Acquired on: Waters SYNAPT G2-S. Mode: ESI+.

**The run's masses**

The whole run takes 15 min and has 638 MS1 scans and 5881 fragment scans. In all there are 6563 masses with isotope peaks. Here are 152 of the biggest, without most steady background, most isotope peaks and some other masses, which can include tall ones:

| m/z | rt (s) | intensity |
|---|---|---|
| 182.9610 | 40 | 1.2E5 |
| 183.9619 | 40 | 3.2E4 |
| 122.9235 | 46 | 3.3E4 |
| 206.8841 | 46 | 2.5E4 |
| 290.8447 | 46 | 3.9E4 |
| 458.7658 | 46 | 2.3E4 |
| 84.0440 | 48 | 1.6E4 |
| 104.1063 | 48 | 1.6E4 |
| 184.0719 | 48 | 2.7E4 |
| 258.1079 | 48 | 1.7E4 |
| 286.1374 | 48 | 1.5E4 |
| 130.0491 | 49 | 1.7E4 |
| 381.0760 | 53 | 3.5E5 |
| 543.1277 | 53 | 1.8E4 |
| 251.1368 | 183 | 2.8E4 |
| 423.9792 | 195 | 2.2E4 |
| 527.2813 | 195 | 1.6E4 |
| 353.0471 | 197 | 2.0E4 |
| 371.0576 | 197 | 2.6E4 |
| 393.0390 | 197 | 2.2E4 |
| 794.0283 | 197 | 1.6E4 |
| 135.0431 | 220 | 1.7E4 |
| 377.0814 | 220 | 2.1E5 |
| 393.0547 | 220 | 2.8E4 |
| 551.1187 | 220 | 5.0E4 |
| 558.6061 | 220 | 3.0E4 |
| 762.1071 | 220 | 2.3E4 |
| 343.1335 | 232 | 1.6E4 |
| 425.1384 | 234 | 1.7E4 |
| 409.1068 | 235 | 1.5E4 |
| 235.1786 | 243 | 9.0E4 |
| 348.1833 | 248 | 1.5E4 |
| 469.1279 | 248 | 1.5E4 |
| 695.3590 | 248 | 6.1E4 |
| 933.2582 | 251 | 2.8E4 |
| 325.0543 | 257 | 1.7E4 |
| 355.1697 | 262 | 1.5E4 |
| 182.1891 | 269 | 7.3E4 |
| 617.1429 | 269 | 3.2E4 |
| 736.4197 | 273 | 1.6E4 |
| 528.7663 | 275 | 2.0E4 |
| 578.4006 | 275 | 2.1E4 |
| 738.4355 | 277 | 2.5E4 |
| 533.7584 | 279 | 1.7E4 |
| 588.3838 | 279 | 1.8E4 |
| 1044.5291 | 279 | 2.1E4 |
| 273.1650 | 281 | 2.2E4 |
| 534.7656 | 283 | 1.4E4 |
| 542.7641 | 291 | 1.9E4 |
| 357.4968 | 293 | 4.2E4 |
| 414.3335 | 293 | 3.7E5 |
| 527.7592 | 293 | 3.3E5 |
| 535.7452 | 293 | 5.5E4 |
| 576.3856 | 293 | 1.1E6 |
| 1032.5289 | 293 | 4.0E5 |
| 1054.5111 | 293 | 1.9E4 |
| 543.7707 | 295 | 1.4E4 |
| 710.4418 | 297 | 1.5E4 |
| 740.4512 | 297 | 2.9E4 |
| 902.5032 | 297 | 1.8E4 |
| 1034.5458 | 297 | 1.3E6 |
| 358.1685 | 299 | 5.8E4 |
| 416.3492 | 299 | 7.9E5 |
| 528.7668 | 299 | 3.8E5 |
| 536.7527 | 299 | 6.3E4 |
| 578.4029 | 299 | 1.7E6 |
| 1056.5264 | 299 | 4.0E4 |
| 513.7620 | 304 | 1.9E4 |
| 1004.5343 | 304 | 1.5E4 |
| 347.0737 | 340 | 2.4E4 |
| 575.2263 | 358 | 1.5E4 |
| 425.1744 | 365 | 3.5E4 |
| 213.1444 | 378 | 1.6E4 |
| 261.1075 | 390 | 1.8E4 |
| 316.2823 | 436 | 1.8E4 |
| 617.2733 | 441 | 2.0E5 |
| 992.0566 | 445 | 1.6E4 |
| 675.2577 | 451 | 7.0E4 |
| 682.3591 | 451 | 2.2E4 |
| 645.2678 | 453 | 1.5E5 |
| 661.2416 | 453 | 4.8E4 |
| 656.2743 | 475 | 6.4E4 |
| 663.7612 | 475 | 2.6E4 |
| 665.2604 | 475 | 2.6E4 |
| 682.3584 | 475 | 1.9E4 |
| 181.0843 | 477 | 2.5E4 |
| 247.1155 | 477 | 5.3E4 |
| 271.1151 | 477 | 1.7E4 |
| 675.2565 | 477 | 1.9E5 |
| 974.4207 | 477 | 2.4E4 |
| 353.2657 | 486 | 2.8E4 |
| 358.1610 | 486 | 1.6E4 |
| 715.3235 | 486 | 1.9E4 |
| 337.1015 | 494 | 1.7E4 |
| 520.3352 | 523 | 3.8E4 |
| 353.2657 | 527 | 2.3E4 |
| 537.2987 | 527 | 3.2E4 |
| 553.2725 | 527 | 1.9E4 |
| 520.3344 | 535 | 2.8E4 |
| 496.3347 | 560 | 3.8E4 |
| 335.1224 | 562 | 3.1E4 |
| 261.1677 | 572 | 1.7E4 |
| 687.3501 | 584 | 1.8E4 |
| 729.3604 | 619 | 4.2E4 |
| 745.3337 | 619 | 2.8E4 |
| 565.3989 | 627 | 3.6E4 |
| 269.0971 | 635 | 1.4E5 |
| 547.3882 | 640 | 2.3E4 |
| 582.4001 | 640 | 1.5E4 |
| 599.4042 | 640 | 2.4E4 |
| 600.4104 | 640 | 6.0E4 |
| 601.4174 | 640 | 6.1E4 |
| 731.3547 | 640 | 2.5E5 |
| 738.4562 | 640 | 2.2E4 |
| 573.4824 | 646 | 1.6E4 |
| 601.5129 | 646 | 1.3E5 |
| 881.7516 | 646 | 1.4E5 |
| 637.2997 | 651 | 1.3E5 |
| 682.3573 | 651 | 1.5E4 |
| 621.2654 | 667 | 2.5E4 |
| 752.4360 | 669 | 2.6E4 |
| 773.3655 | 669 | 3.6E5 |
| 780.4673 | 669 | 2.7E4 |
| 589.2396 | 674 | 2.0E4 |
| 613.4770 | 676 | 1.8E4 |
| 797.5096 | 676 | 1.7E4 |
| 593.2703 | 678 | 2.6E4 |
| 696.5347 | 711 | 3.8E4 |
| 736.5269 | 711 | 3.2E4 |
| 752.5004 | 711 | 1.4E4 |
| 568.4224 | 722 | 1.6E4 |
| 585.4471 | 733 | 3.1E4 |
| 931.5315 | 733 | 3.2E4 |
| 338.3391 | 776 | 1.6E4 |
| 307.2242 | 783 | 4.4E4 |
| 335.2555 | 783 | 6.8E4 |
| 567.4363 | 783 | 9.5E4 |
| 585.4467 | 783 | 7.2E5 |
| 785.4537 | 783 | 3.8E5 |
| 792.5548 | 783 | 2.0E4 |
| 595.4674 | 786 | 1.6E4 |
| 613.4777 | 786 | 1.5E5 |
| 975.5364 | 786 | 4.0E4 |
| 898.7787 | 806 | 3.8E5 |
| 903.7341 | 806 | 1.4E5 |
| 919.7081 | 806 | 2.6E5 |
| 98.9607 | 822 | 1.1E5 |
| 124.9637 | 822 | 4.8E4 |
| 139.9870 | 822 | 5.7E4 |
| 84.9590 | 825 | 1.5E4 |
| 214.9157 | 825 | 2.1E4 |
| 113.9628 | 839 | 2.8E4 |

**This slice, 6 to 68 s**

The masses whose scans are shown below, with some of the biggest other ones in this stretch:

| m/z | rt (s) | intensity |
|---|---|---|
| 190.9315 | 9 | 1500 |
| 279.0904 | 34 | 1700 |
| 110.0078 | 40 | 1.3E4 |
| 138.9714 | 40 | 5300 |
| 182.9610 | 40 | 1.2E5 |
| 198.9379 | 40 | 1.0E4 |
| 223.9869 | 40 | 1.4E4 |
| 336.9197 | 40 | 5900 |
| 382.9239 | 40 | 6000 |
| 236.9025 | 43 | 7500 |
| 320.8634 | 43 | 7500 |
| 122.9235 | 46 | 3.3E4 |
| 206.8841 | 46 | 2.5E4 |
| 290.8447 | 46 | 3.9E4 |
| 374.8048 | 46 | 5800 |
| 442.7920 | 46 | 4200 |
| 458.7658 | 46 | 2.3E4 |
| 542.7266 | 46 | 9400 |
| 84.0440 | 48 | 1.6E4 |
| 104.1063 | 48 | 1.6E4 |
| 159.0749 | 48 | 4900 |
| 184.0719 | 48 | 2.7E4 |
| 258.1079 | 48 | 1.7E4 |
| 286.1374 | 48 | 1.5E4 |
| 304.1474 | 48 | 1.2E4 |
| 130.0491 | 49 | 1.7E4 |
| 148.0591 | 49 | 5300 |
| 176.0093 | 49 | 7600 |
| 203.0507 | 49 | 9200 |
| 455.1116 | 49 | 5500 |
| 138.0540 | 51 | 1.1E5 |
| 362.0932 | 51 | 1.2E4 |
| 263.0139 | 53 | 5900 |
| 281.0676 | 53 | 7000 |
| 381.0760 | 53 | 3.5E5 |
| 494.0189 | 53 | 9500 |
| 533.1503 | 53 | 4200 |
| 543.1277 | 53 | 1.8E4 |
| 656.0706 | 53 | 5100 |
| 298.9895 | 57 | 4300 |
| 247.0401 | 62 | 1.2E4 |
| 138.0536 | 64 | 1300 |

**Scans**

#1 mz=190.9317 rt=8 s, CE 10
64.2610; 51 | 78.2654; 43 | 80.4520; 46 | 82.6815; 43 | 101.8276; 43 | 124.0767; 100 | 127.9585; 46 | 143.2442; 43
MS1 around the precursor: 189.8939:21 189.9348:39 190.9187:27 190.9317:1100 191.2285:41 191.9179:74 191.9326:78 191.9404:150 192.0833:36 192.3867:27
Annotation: Likely inorganic or metal-containing ion. This scan alone may not settle the call. (p = 0.75)

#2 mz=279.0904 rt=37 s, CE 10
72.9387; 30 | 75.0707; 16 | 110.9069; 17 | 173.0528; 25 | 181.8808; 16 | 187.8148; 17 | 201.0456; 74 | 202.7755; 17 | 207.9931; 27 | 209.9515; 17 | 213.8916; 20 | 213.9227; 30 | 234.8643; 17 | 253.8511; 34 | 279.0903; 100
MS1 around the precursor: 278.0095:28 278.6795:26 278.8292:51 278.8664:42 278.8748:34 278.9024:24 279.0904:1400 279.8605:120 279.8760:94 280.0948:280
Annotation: Tentatively Triphenylphosphine oxide, O=P(c1ccccc1)(c1ccccc1)c1ccccc1 (C18H15OP, [M+H]+). Some main peaks are unassigned, so the spectrum may be mixed.

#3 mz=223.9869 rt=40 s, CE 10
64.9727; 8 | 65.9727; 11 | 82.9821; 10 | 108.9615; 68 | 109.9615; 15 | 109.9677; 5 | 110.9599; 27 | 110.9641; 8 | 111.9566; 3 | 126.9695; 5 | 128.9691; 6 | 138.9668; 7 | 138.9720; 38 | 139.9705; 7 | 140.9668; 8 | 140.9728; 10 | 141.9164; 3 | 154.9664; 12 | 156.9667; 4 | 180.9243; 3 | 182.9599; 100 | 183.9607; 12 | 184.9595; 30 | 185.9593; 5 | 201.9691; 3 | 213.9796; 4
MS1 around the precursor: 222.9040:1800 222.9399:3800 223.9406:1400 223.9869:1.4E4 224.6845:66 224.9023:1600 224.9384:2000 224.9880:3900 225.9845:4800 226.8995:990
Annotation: Likely inorganic or metal-containing ion. (p = 0.80)

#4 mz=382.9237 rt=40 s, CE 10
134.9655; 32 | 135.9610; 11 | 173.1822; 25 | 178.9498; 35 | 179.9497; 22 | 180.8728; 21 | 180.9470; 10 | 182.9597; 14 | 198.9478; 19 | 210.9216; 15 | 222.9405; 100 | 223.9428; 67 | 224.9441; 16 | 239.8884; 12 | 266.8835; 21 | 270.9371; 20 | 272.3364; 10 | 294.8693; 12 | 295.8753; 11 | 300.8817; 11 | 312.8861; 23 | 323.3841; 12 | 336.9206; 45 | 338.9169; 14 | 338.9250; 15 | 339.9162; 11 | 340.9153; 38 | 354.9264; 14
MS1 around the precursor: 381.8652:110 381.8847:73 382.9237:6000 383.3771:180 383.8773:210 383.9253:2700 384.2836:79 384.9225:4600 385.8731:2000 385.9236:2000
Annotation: Neutral losses: C2H2O to 340.9153, CH2O2 to 336.9206.

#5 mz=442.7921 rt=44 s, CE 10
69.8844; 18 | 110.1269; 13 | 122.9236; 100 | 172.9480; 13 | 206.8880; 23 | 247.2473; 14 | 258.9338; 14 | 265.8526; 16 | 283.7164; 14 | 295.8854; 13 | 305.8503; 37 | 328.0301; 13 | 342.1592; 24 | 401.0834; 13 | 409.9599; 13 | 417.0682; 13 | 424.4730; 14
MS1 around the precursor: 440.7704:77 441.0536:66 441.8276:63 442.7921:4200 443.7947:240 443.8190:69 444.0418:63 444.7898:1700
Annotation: Likely inorganic or metal-containing ion. This scan alone may not settle the call. (p = 0.78)

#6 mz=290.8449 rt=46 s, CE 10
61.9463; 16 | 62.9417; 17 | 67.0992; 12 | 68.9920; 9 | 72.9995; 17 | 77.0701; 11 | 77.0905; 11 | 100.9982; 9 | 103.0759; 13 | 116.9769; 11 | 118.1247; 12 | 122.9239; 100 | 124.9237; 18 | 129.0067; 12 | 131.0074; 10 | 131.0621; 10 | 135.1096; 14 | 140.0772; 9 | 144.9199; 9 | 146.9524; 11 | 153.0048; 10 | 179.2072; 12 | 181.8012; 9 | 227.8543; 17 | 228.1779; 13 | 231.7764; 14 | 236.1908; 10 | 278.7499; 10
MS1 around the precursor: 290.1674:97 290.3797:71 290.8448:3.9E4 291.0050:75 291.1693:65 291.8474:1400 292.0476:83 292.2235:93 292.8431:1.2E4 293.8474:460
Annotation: Likely inorganic or metal-containing ion. This scan alone may not settle the call. (p = 0.78)

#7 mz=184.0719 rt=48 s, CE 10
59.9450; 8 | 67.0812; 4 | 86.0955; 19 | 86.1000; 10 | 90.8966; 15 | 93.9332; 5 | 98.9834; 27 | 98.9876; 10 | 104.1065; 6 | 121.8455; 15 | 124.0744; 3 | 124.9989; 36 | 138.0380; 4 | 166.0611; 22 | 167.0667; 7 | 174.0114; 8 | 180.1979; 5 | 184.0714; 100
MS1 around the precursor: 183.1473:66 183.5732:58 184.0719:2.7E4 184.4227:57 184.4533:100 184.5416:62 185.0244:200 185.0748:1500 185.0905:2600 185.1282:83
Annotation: Ion formula C5H15NO4P+; adduct and structure open. (p = 0.99).
Assigned peaks:
m/z 184.0714 C5H15NO4P+ (precursor)
m/z 166.0611 C5H13NO3P+ (loss of H2O)
m/z 124.9989 C2H6O4P+ (loss of C3H9N)
m/z 104.1065 C5H14NO+ (loss of HPO3)
m/z 98.9834 H4O4P+ (loss of C5H11N)
m/z 86.0955 C5H12N+ (loss of H3PO4)

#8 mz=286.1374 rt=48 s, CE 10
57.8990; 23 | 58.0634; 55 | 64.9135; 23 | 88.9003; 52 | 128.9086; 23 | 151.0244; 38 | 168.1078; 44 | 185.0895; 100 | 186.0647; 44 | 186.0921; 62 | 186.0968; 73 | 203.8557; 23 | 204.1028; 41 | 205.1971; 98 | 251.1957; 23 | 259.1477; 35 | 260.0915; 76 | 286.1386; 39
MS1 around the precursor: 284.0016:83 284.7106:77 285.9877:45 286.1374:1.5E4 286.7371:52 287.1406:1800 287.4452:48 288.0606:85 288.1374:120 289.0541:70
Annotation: Ion formula C12H20N3O5+; adduct and structure open. Another ion of the same compound would help confirm this. Some main peaks are unassigned, so the spectrum may be mixed.

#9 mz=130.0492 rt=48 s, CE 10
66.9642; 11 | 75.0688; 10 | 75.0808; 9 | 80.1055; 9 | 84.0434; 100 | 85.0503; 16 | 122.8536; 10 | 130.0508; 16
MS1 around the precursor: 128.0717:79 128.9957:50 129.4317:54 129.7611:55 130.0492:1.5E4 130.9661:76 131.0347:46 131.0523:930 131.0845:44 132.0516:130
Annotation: Ion C5H8NO3+, likely [M+H]+ of C5H7NO3; structure open. (p = 0.75).
Structure candidates for C5H7NO3 [M+H]+, most likely first:
0.47 Pyroglutamic acid, O=C1CCC(C(=O)O)N1
0.03 4-Oxoproline, O=C1CNC(C(=O)O)C1
0.50 something else
Assigned peaks:
m/z 130.0508 C5H8NO3+ (precursor)
m/z 84.0434 C4H6NO+ (loss of CH2O2)

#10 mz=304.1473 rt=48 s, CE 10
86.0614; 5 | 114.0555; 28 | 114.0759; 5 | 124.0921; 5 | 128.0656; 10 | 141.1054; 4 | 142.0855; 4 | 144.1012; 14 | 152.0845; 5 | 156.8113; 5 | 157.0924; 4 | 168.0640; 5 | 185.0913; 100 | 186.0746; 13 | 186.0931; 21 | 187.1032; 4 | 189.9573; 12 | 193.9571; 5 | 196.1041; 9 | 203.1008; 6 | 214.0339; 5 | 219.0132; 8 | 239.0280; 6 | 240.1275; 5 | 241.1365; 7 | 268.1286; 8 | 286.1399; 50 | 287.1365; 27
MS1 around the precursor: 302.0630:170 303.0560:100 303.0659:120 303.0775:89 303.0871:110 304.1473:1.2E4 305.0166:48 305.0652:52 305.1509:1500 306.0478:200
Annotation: Likely Nicotianamine, NC(CCNC(CCN1CCC1C(=O)O)C(=O)O)C(=O)O (C12H21N3O6, [M+H]+). (p = 0.70).
Structure candidates for C12H21N3O6 [M+H]+, most likely first:
0.70 Nicotianamine, NC(CCNC(CCN1CCC1C(=O)O)C(=O)O)C(=O)O
0.30 something else
Assigned peaks:
m/z 286.1399 C12H20N3O5+ (loss of H2O)
m/z 268.1286 C12H18N3O4+ (loss of 2 H2O)
m/z 203.1008 C8H15N2O4+ (loss of C4H7NO2)
m/z 186.0746 C8H12NO4+ from *C(CCN1CCC1C(=O)O)C(=O)O
m/z 185.0913 C8H13N2O3+ (loss of C4H9NO3)
m/z 168.0640 C8H10NO3+ (loss of C4H12N2O3)
m/z 144.1012 C7H14NO2+ (loss of C5H8N2O4)
m/z 142.0855 C7H12NO2+ (loss of C5H10N2O4)
m/z 114.0555 C5H8NO2+ from *CN1CCC1C(=O)O

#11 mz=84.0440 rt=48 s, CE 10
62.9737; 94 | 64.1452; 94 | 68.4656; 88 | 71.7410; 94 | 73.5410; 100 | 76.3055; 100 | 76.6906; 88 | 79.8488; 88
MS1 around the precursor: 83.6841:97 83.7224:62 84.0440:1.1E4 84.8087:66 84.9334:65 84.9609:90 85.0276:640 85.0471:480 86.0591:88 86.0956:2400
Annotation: Best ion formula, uncertain: C4H6NO+. May be an in-source fragment. Some main peaks are unassigned, so the spectrum may be mixed.

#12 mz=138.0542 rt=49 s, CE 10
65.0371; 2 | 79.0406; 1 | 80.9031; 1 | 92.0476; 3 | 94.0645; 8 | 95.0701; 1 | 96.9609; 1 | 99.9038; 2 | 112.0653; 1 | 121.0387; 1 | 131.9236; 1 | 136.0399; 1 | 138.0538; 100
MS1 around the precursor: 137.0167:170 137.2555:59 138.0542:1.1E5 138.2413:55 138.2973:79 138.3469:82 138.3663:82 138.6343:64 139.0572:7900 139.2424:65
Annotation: Ion formula C7H8NO2+; adduct and structure open. This scan alone may not settle the call.

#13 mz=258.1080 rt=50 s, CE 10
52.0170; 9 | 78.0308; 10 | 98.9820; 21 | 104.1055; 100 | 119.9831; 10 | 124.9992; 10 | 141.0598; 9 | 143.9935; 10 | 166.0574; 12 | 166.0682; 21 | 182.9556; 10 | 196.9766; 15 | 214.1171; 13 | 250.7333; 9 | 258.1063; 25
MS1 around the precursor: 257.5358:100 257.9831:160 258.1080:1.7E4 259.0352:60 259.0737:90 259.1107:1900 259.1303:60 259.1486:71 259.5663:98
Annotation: Ion formula C8H21NO6P+; adduct and structure open.

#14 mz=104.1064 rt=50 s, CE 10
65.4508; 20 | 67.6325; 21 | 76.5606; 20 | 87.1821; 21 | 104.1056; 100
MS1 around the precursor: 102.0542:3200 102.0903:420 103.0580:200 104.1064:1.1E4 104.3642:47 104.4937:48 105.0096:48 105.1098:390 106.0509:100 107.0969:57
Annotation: Appears at about the same time as scan 7, whose fragments include this mass, so it may be a piece formed before the scan. Without that clue: Best ion formula, uncertain: C5H14NO+. May be an in-source fragment.

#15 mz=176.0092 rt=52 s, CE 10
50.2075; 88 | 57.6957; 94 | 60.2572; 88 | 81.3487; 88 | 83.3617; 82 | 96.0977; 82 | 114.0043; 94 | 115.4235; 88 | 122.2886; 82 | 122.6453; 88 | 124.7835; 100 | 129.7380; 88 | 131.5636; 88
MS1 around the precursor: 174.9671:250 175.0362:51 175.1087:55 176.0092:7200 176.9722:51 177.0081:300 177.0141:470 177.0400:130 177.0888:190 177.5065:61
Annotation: Ion formula C7H7KNO2+; adduct and structure open. Another ion of the same compound would help confirm this. Some main peaks are unassigned, so the spectrum may be mixed.

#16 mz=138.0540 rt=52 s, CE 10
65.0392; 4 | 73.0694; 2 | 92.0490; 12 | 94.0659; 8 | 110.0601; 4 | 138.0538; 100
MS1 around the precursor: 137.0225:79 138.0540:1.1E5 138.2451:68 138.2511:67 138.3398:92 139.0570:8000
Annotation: Ion formula C7H8NO2+; adduct and structure open. (p = 1.00). Class: Pyridines and derivatives.
Assigned peaks:
m/z 138.0538 C7H8NO2+ (precursor)
m/z 110.0601 C6H8NO+ (loss of CO)
m/z 94.0659 C6H8N+ (loss of CO2)
m/z 92.0490 C6H6N+ (loss of CH2O2)
m/z 65.0392 C5H5+ (loss of C2H3NO2)

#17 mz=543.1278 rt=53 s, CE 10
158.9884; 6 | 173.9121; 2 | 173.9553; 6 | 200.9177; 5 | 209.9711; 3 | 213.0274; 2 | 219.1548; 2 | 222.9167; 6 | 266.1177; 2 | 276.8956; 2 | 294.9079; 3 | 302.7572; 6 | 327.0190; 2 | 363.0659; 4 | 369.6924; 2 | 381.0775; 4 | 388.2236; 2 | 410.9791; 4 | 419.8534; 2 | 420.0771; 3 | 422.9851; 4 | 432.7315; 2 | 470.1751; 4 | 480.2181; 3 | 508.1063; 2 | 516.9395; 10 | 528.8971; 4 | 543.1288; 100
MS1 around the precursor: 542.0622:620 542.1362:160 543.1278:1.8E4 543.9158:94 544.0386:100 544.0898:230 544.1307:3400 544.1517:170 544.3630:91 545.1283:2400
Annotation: Neutral losses: C6H10O5 to 381.0775, C6H12O6 to 363.0659.

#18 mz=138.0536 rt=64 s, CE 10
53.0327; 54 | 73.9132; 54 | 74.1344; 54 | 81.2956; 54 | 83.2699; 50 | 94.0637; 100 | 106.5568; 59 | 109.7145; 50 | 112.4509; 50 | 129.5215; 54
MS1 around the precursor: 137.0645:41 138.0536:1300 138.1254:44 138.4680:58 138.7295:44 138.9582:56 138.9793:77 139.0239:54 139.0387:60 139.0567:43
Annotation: Ion formula C7H8NO2+; adduct and structure open. This scan alone may not settle the call. Some main peaks are unassigned, so the spectrum may be mixed.

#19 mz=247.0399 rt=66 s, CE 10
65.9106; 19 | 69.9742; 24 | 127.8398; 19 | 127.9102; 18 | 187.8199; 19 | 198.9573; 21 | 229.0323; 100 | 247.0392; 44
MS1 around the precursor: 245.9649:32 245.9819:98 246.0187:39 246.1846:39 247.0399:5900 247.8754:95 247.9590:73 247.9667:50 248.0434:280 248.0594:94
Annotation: Tentative formulas, best first: C7H12NaO8+, score 0.20; C13H11O3S+, score 0.10.

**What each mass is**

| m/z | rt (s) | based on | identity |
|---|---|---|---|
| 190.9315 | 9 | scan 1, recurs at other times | probably an inorganic or metal-containing ion (perhaps background, or a peak's tail) |
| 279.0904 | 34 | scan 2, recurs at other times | tentatively Triphenylphosphine oxide, C18H15OP [M+H]+ (the spectrum may be mixed), usually a lab contaminant (perhaps background, or a peak's tail) |
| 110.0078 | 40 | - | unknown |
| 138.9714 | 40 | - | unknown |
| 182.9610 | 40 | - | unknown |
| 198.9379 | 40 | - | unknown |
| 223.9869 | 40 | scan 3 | probably an inorganic or metal-containing ion |
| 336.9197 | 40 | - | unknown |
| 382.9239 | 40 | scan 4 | unknown |
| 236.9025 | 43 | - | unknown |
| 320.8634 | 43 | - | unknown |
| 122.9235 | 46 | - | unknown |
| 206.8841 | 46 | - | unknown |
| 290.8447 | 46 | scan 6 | probably an inorganic or metal-containing ion |
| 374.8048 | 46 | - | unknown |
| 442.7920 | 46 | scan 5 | probably an inorganic or metal-containing ion |
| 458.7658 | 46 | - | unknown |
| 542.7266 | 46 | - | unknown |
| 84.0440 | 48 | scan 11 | tentatively C4H6NO+ (the spectrum may be mixed) |
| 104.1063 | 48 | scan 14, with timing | C5H14NO+, probably an in-source fragment of the molecule that gives 184.0719 (C5H15NO4P+) |
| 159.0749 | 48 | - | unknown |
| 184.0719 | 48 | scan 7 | C5H15NO4P+ |
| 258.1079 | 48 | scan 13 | probably C8H21NO6P+ |
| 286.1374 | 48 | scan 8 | probably C12H20N3O5+ (the spectrum may be mixed) |
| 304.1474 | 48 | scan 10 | likely Nicotianamine, C12H21N3O6 [M+H]+ |
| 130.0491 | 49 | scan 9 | probably C5H7NO3 [M+H]+ |
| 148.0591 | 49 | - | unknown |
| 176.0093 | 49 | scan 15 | probably C7H7KNO2+ (the spectrum may be mixed) |
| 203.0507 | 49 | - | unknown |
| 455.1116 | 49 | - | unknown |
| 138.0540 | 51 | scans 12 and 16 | probably C7H8NO2+ |
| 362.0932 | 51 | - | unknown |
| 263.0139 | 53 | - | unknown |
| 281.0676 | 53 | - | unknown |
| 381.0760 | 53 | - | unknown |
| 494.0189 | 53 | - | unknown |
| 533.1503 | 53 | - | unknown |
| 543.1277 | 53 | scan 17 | unknown |
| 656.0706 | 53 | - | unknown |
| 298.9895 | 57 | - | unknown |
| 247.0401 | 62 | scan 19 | unknown |
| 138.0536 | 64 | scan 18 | probably C7H8NO2+ (the spectrum may be mixed) |